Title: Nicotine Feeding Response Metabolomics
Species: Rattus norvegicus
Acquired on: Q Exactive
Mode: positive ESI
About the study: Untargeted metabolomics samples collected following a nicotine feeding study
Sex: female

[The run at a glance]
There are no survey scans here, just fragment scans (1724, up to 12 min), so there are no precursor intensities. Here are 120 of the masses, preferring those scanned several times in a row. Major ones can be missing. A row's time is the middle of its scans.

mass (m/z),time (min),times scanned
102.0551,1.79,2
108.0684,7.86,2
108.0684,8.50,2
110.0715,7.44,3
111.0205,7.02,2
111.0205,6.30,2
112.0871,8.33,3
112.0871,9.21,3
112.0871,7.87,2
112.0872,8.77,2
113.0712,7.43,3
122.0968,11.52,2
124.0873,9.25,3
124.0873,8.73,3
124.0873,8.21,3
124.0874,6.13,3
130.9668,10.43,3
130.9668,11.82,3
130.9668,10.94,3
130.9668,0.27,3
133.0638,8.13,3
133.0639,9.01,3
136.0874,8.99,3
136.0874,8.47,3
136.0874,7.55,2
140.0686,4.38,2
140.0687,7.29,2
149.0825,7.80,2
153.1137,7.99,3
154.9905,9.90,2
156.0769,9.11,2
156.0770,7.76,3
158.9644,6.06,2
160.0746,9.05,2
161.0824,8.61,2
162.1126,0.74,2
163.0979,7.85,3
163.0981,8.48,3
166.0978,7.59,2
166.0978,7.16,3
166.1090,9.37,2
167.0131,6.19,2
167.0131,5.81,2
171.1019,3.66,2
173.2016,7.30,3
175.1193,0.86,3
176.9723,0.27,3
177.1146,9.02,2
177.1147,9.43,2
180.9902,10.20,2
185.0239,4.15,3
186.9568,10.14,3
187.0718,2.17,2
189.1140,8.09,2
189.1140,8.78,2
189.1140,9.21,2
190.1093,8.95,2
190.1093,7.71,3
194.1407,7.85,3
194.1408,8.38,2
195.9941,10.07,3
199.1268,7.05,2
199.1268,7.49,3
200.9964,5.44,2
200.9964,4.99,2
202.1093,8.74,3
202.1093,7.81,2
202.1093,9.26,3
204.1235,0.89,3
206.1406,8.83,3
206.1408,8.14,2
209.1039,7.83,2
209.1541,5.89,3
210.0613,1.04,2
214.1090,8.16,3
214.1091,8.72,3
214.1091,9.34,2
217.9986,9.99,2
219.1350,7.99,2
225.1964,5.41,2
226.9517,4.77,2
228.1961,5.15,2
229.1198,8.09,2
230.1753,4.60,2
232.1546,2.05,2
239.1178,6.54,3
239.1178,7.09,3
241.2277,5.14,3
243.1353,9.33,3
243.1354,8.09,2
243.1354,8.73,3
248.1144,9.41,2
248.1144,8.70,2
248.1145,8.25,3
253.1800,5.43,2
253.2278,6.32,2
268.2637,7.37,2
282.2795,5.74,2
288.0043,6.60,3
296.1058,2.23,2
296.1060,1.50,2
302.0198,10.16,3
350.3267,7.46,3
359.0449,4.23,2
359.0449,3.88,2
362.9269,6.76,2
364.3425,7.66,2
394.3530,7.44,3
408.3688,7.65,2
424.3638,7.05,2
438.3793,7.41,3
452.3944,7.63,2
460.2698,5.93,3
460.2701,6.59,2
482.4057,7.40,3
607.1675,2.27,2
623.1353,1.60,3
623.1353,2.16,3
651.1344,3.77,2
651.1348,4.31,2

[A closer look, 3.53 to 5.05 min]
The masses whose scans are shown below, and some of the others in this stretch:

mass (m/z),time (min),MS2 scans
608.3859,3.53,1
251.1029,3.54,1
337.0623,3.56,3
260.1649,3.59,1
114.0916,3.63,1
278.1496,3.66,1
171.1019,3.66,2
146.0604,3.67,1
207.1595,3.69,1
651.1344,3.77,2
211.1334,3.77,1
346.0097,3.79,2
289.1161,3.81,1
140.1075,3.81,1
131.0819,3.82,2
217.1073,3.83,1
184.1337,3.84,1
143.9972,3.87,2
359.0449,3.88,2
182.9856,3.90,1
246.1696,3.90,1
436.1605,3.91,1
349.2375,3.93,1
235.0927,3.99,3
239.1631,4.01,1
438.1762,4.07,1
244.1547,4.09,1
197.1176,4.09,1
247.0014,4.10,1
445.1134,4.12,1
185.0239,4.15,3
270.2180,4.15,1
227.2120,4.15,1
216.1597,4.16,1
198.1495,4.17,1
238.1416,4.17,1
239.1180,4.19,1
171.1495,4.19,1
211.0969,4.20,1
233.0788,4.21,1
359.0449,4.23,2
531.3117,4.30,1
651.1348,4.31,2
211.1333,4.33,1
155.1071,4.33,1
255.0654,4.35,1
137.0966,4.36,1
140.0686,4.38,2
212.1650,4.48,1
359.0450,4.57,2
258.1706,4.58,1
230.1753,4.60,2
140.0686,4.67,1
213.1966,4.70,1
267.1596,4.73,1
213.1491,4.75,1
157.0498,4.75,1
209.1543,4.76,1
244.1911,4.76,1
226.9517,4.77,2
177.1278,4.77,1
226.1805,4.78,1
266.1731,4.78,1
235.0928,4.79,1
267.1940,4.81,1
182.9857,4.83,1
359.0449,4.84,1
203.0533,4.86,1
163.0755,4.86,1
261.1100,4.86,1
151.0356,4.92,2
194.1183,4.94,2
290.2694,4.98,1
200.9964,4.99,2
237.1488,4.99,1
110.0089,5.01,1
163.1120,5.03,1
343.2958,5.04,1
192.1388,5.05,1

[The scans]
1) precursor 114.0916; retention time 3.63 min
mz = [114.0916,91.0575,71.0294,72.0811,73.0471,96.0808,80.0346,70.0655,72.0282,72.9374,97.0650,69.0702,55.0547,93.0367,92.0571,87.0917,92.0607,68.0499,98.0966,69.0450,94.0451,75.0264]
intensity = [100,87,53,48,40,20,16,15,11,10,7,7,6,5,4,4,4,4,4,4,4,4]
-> Ion C6H12NO+, likely [M+H]+ of C6H11NO; structure open.

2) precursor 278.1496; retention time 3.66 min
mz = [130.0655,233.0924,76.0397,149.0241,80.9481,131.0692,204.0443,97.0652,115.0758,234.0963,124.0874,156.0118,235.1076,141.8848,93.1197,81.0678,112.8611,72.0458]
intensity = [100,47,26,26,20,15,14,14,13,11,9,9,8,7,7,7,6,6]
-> Ion C14H20N3O3+, likely [M+NH4]+ of C14H16N2O3; structure open.
Chance of each structure for C14H16N2O3 [M+NH4]+: ethyl 2-[[2-(1H-indol-3-yl)acetyl]amino]acetate, CCOC(=O)CNC(=O)Cc1c[nH]c2ccccc12 0.18 | other 0.82
Peak assignments: 76.0397 C2H6NO2+ | 97.0652 C6H9O+ | 115.0758 C6H11O2+ | 124.0874 C6H10N3+ | 130.0655 C9H8N+ | 149.0241 C8H5O3+ | 233.0924 C12H13N2O3+ | 235.1076 C12H15N2O3+

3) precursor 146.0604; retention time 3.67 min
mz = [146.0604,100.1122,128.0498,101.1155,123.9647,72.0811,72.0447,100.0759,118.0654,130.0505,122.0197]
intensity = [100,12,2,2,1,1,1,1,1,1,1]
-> Tentative composition C9H8NO+. This spectrum alone may not be enough to confirm it.

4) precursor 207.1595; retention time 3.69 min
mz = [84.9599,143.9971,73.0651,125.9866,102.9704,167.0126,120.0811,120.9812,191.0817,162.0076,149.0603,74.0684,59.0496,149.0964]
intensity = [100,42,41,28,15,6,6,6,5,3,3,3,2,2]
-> Ion C10H23O4+, likely [M+H]+ of C10H22O4; structure open. Some main peaks are unassigned, so the spectrum may be mixed.

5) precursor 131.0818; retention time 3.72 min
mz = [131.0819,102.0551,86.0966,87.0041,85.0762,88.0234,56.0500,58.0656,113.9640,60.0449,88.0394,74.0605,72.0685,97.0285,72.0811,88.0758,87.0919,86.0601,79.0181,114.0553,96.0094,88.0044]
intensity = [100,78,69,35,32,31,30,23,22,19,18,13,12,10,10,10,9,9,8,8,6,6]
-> Ion C5H11N2O2+, likely [M+H]+ of C5H10N2O2; structure open.
Chance of each structure for C5H10N2O2 [M+H]+: 2-imidazolidin-1-ylacetic acid, O=C(O)CN1CCNC1 0.26 | other 0.74
Peak assignments: 56.0500 C3H6N+ | 58.0656 C3H8N+ | 60.0449 C2H6NO+ | 72.0811 C4H10N+ | 74.0605 C3H8NO+ | 85.0762 C4H9N2+ | 86.0601 C4H8NO+ | 87.0919 C4H11N2+ | 88.0394 C3H6NO2+ | 88.0758 C4H10NO+ | 102.0551 C4H8NO2+ | 114.0553 C5H8NO2+ | 131.0819 precursor

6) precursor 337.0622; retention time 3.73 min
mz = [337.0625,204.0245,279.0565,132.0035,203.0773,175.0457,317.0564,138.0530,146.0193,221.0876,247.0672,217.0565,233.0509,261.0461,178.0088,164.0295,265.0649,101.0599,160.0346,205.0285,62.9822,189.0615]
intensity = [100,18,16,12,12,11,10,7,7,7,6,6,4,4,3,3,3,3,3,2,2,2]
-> Neutral losses: HF to 317.0564. By mass alone: 101.0599 C5H9O2+.

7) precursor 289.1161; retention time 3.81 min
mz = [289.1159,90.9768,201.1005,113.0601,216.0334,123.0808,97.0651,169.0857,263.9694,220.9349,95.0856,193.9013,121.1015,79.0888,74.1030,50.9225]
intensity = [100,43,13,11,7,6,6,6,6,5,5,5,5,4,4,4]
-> Ion C13H18N2NaO4+, likely [M+Na]+ of C13H18N2O4; structure open.

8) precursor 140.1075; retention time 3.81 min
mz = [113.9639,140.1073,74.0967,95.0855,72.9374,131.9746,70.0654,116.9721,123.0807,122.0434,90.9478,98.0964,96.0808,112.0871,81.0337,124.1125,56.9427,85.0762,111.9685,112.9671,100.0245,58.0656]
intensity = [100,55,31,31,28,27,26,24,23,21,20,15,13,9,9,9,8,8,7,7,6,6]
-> Tentative composition C8H14NO+.

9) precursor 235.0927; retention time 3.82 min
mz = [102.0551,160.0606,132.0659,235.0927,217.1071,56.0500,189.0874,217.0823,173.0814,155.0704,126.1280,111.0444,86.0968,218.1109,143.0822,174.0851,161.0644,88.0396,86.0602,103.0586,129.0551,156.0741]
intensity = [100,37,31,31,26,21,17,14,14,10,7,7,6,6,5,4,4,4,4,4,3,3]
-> [M+H]+ of C8H14N2O6; best candidate, uncertain: Ethylenediaminetriacetic acid, O=C(O)CNCCN(CC(=O)O)CC(=O)O. Likely class: Carboxylic acids and derivatives.
Chance of each structure for C8H14N2O6 [M+H]+: Ethylenediaminetriacetic acid, O=C(O)CNCCN(CC(=O)O)CC(=O)O 0.60 | other 0.40
Peak assignments: 56.0500 C3H6N+ | 86.0968 C5H12N+ | 102.0551 C4H8NO2+ | 111.0444 C6H7O2+ | 132.0659 C5H10NO3+ | 143.0822 C6H11N2O2+ | 160.0606 C6H10NO4+ | 189.0874 C7H13N2O4+ | 217.0823 C8H13N2O5+ | 235.0927 precursor

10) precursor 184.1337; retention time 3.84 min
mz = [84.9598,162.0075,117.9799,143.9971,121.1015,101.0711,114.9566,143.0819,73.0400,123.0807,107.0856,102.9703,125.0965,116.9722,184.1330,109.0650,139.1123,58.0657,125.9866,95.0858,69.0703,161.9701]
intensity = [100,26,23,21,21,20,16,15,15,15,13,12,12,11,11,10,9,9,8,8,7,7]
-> Composition C10H18NO2+; not identified further. This ion alone may not settle the call. Some main peaks are unassigned, so the spectrum may be mixed.

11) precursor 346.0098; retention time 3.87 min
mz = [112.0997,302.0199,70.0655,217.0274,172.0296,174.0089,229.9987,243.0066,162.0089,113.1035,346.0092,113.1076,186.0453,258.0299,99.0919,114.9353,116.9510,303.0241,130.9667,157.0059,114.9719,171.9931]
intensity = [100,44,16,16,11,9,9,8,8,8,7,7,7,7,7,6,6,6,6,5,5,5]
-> Neutral losses: CO2 to 302.0199. By mass alone: 113.1076 C6H13N2+, 99.0919 C5H11N2+, 70.0655 C4H8N+. Possible markers: 70.0655 (proline immonium).

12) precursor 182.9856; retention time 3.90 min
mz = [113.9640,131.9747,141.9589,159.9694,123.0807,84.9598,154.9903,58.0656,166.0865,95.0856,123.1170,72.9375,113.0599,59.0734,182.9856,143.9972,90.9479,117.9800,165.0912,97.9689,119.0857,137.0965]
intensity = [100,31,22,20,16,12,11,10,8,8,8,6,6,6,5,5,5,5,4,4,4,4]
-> Likely inorganic or metal-containing ion.

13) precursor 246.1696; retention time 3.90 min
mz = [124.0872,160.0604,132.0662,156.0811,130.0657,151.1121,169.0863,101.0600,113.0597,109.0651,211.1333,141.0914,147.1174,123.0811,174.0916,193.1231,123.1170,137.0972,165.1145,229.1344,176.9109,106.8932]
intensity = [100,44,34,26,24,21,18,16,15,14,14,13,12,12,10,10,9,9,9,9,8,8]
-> Tentative composition C12H24NO4+. A better scan would help confirm this.
Peak assignments: 101.0600 C5H9O2+ | 109.0651 C7H9O+ | 113.0597 C6H9O2+ | 123.0811 C8H11O+ | 123.1170 C9H15+ | 137.0972 C9H13O+ | 141.0914 C8H13O2+ | 147.1174 C11H15+ | 151.1121 C10H15O+ | 160.0604 C6H10NO4+ | 169.0863 C9H13O3+ | 193.1231 C12H17O2+ | 211.1333 C12H19O3+

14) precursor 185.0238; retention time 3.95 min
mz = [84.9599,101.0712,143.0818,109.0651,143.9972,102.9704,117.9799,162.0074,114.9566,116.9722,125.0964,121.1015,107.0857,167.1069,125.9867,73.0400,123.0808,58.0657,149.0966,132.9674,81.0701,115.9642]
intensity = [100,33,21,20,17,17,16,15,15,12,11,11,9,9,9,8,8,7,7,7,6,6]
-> Likely inorganic or metal-containing ion. A better scan would help confirm this.

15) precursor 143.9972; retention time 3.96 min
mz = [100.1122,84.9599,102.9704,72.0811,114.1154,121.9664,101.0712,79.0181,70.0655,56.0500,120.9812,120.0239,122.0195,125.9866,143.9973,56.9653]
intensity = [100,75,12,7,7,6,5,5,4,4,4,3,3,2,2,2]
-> No annotation.

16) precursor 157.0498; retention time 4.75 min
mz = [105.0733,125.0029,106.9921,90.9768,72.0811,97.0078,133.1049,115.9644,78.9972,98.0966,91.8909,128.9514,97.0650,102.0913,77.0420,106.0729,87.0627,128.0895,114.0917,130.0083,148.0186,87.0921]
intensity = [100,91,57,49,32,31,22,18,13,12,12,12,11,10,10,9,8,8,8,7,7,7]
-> Tentative composition C7H9O4+. This spectrum alone may not be enough to confirm it. Some main peaks are unassigned, so the spectrum may be mixed.

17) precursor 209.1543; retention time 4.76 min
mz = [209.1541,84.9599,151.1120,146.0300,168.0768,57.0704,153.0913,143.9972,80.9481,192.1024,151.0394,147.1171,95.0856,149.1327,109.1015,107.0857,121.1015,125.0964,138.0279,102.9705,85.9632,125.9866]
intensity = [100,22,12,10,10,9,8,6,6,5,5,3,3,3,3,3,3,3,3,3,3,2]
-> Composition C13H21O2+; not identified further. A better scan would help confirm this.

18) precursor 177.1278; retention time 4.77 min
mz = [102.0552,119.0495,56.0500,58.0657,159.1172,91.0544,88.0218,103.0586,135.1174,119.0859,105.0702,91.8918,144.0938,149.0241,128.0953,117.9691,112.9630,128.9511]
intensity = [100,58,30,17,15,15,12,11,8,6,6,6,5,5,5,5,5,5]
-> Tentative composition C12H17O+. Some main peaks are unassigned, so the spectrum may be mixed.

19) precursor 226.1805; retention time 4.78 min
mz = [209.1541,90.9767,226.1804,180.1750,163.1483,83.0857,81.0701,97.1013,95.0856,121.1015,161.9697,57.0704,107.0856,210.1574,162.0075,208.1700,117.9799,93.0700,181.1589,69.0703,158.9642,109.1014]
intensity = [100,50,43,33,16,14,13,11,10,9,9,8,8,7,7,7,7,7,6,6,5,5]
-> Tentative composition C13H24NO2+.
Peak assignments: 57.0704 C4H9+ | 69.0703 C5H9+ | 81.0701 C6H9+ | 83.0857 C6H11+ | 93.0700 C7H9+ | 95.0856 C7H11+ | 97.1013 C7H13+ | 107.0856 C8H11+ | 109.1014 C8H13+ | 121.1015 C9H13+ | 163.1483 C12H19+ | 180.1750 C12H22N+ | 181.1589 C12H21O+ | 208.1700 C13H22NO+ | 209.1541 C13H21O2+ | 226.1804 precursor

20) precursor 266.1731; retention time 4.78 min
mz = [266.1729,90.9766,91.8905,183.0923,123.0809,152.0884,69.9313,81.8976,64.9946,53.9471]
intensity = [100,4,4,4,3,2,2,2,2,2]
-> Composition C13H25NNaO3+; not identified further. This ion alone may not settle the call.

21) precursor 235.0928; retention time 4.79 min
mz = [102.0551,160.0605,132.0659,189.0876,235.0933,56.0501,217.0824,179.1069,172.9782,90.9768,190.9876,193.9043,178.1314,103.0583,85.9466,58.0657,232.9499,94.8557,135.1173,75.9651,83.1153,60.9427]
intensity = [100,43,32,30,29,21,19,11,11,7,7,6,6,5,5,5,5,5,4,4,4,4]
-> [M+H]+ of C8H14N2O6; best candidate, uncertain: Ethylenediaminetriacetic acid, O=C(O)CNCCN(CC(=O)O)CC(=O)O. Likely class: Carboxylic acids and derivatives.
Chance of each structure for C8H14N2O6 [M+H]+: Ethylenediaminetriacetic acid, O=C(O)CNCCN(CC(=O)O)CC(=O)O 0.68 | other 0.32
Peak assignments: 56.0501 C3H6N+ | 58.0657 C3H8N+ | 102.0551 C4H8NO2+ | 132.0659 C5H10NO3+ | 160.0605 C6H10NO4+ | 189.0876 C7H13N2O4+ | 217.0824 C8H13N2O5+ | 235.0933 precursor

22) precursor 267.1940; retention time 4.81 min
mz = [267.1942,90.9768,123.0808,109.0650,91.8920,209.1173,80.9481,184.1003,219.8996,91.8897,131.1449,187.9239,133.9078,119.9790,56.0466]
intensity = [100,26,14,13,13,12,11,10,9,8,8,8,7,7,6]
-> By mass alone: 123.0808 C8H11O+, 109.0650 C7H9O+.

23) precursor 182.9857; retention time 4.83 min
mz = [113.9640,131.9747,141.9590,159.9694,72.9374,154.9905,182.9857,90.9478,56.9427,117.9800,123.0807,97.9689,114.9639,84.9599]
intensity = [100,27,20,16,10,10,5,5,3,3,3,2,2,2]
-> Likely inorganic or metal-containing ion.

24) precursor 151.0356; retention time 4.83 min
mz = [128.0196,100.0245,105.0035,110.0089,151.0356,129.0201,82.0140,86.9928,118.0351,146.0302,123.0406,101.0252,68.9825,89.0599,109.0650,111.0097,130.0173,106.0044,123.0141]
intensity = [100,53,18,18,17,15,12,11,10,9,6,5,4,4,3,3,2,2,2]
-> Probably not a sample metabolite as such: magnesium adduct ion, MgC5H7N2O2+.

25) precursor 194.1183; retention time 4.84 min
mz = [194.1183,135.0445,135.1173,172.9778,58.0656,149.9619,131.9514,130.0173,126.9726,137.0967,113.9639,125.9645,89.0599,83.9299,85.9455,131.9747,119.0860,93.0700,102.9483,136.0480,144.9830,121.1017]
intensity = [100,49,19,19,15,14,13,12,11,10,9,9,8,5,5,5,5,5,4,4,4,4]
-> Ion C11H16NO2+, likely [M+H]+ of C11H15NO2; structure open. A better scan would help confirm this.
Peak assignments: 58.0656 C3H8N+ | 93.0700 C7H9+ | 119.0860 C9H11+ | 121.1017 C9H13+ | 135.0445 C8H7O2+ | 135.1173 C10H15+ | 137.0967 C9H13O+ | 194.1183 precursor

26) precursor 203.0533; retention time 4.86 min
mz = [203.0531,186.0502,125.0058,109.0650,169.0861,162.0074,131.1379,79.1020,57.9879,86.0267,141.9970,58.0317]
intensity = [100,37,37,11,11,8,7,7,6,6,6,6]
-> [M+H]+ of C12H10OS; best candidate, uncertain: Diphenylsulfoxide, [O-][S+](c1ccccc1)c1ccccc1.
Chance of each structure for C12H10OS [M+H]+: Diphenylsulfoxide, [O-][S+](c1ccccc1)c1ccccc1 0.66 | other 0.34
Peak assignments: 125.0058 C6H5OS+ | 186.0502 C12H10S+• | 203.0531 precursor

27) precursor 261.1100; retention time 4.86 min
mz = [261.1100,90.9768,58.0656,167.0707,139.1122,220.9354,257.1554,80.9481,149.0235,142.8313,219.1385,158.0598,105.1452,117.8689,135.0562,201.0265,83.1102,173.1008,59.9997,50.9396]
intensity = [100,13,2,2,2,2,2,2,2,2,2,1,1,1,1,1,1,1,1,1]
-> Tentative composition C13H18NaO4+. This ion alone may not settle the call.

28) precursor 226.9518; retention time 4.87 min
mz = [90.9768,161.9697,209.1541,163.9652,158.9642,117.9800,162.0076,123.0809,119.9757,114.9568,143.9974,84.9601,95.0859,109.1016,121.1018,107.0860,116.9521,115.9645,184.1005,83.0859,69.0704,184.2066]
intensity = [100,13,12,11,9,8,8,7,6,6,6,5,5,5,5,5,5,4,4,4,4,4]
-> Likely salt cluster ion.

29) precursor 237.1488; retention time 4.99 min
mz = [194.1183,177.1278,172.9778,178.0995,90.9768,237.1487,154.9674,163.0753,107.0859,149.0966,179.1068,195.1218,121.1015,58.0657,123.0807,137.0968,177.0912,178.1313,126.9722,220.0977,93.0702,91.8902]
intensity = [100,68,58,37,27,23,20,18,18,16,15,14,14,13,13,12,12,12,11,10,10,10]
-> Composition C14H21O3+; not identified further.

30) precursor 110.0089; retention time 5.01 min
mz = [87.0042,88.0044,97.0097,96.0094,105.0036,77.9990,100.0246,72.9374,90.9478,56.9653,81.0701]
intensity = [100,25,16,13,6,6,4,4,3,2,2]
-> Probably not a sample metabolite as such: magnesium adduct ion, MgC3H4NO2+.

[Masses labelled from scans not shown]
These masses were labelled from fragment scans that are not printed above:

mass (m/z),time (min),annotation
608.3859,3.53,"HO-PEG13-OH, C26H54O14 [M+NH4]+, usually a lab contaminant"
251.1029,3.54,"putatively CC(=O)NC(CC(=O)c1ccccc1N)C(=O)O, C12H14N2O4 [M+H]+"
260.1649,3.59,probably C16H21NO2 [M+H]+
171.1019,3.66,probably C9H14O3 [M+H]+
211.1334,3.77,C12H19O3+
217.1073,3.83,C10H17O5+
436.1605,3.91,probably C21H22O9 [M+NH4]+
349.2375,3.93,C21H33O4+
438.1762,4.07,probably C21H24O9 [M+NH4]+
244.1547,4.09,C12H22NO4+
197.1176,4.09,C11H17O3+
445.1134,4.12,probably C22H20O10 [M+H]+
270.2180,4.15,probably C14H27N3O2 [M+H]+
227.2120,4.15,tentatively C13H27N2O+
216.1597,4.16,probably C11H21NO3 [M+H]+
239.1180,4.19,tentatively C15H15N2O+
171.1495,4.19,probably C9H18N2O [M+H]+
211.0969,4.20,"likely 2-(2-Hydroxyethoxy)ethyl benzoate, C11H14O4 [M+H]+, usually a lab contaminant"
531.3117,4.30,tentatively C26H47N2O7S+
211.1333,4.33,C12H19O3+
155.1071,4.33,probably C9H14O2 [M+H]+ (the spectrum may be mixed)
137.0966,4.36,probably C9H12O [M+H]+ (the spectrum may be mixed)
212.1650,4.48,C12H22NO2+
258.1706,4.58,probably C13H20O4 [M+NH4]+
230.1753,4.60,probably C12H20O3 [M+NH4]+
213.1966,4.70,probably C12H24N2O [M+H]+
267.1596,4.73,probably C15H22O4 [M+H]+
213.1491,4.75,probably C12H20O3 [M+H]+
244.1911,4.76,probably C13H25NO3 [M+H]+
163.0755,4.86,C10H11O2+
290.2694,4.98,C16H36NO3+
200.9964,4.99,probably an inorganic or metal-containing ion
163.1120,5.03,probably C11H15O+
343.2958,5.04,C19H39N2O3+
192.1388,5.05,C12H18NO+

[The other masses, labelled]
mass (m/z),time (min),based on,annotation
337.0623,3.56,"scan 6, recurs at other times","unknown (perhaps background, or a peak's tail)"
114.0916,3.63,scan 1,probably C6H11NO [M+H]+
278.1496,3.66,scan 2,probably C14H16N2O3 [M+NH4]+
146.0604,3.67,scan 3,tentatively C9H8NO+
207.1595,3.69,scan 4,probably C10H22O4 [M+H]+ (the spectrum may be mixed)
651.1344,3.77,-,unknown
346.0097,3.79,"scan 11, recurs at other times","unknown (perhaps background, or a peak's tail)"
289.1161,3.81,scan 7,probably C13H18N2O4 [M+Na]+
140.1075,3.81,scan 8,tentatively C8H14NO+
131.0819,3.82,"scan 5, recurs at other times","probably C5H10N2O2 [M+H]+ (perhaps background, or a peak's tail)"
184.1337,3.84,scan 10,probably C10H18NO2+ (the spectrum may be mixed)
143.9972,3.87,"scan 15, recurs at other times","unknown (perhaps background, or a peak's tail)"
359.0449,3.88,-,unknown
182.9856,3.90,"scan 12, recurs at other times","probably an inorganic or metal-containing ion (perhaps background, or a peak's tail)"
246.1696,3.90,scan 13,tentatively C12H24NO4+
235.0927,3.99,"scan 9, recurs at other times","tentatively Ethylenediaminetriacetic acid, C8H14N2O6 [M+H]+ (perhaps background, or a peak's tail)"
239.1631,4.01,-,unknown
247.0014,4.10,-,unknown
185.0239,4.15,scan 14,probably an inorganic or metal-containing ion
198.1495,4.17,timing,probably [M+H-H2O]+ of the molecule that gives 216.1597 (C11H21NO3)
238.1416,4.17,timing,probably [M+Na]+ of the molecule that gives 216.1597 (C11H21NO3)
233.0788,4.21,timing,"probably [M+Na]+ of the molecule that gives 211.0969 (likely 2-(2-Hydroxyethoxy)ethyl benzoate), usually a lab contaminant"
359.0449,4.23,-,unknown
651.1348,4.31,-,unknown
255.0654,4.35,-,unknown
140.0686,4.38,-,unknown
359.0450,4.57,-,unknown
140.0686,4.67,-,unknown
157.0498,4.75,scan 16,tentatively C7H9O4+ (the spectrum may be mixed)
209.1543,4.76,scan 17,probably C13H21O2+
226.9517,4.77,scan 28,probably a salt cluster ion
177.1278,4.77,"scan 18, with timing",probably [M+H-2H2O]+ of the molecule that gives 213.1491 (C12H20O3)
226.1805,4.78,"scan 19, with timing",probably [M+H-H2O]+ of the molecule that gives 244.1911 (C13H25NO3)
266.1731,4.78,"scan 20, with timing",probably [M+Na]+ of the molecule that gives 244.1911 (C13H25NO3)
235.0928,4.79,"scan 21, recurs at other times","tentatively Ethylenediaminetriacetic acid, C8H14N2O6 [M+H]+ (perhaps background, or a peak's tail)"
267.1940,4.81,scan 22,unknown
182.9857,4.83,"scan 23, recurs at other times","probably an inorganic or metal-containing ion (perhaps background, or a peak's tail)"
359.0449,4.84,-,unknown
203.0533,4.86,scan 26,"tentatively Diphenylsulfoxide, C12H10OS [M+H]+, usually a lab contaminant"
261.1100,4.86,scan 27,tentatively C13H18NaO4+
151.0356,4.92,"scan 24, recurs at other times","probably a magnesium adduct ion (perhaps background, or a peak's tail)"
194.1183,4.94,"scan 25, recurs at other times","probably C11H15NO2 [M+H]+ (perhaps background, or a peak's tail)"
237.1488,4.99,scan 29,probably C14H21O3+
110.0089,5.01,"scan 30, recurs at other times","probably a magnesium adduct ion (perhaps background, or a peak's tail)"

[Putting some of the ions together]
- At 4.16 min, 3 masses probably come from one molecule, C11H21NO3: 216.1597 [M+H]+, 238.1416 [M+Na]+ and 198.1495 [M+H-H2O]+.
- At 4.20 min, 2 masses probably come from one molecule, likely 2-(2-Hydroxyethoxy)ethyl benzoate (C11H14O4), usually a lab contaminant: 211.0969 [M+H]+ and 233.0788 [M+Na]+.
- At 4.75 min, 2 masses probably come from one molecule, C12H20O3: 213.1491 [M+H]+ and 177.1278 [M+H-2H2O]+.
- At 4.76 min, 3 masses probably come from one molecule, C13H25NO3: 244.1911 [M+H]+, 266.1731 [M+Na]+ and 226.1805 [M+H-H2O]+.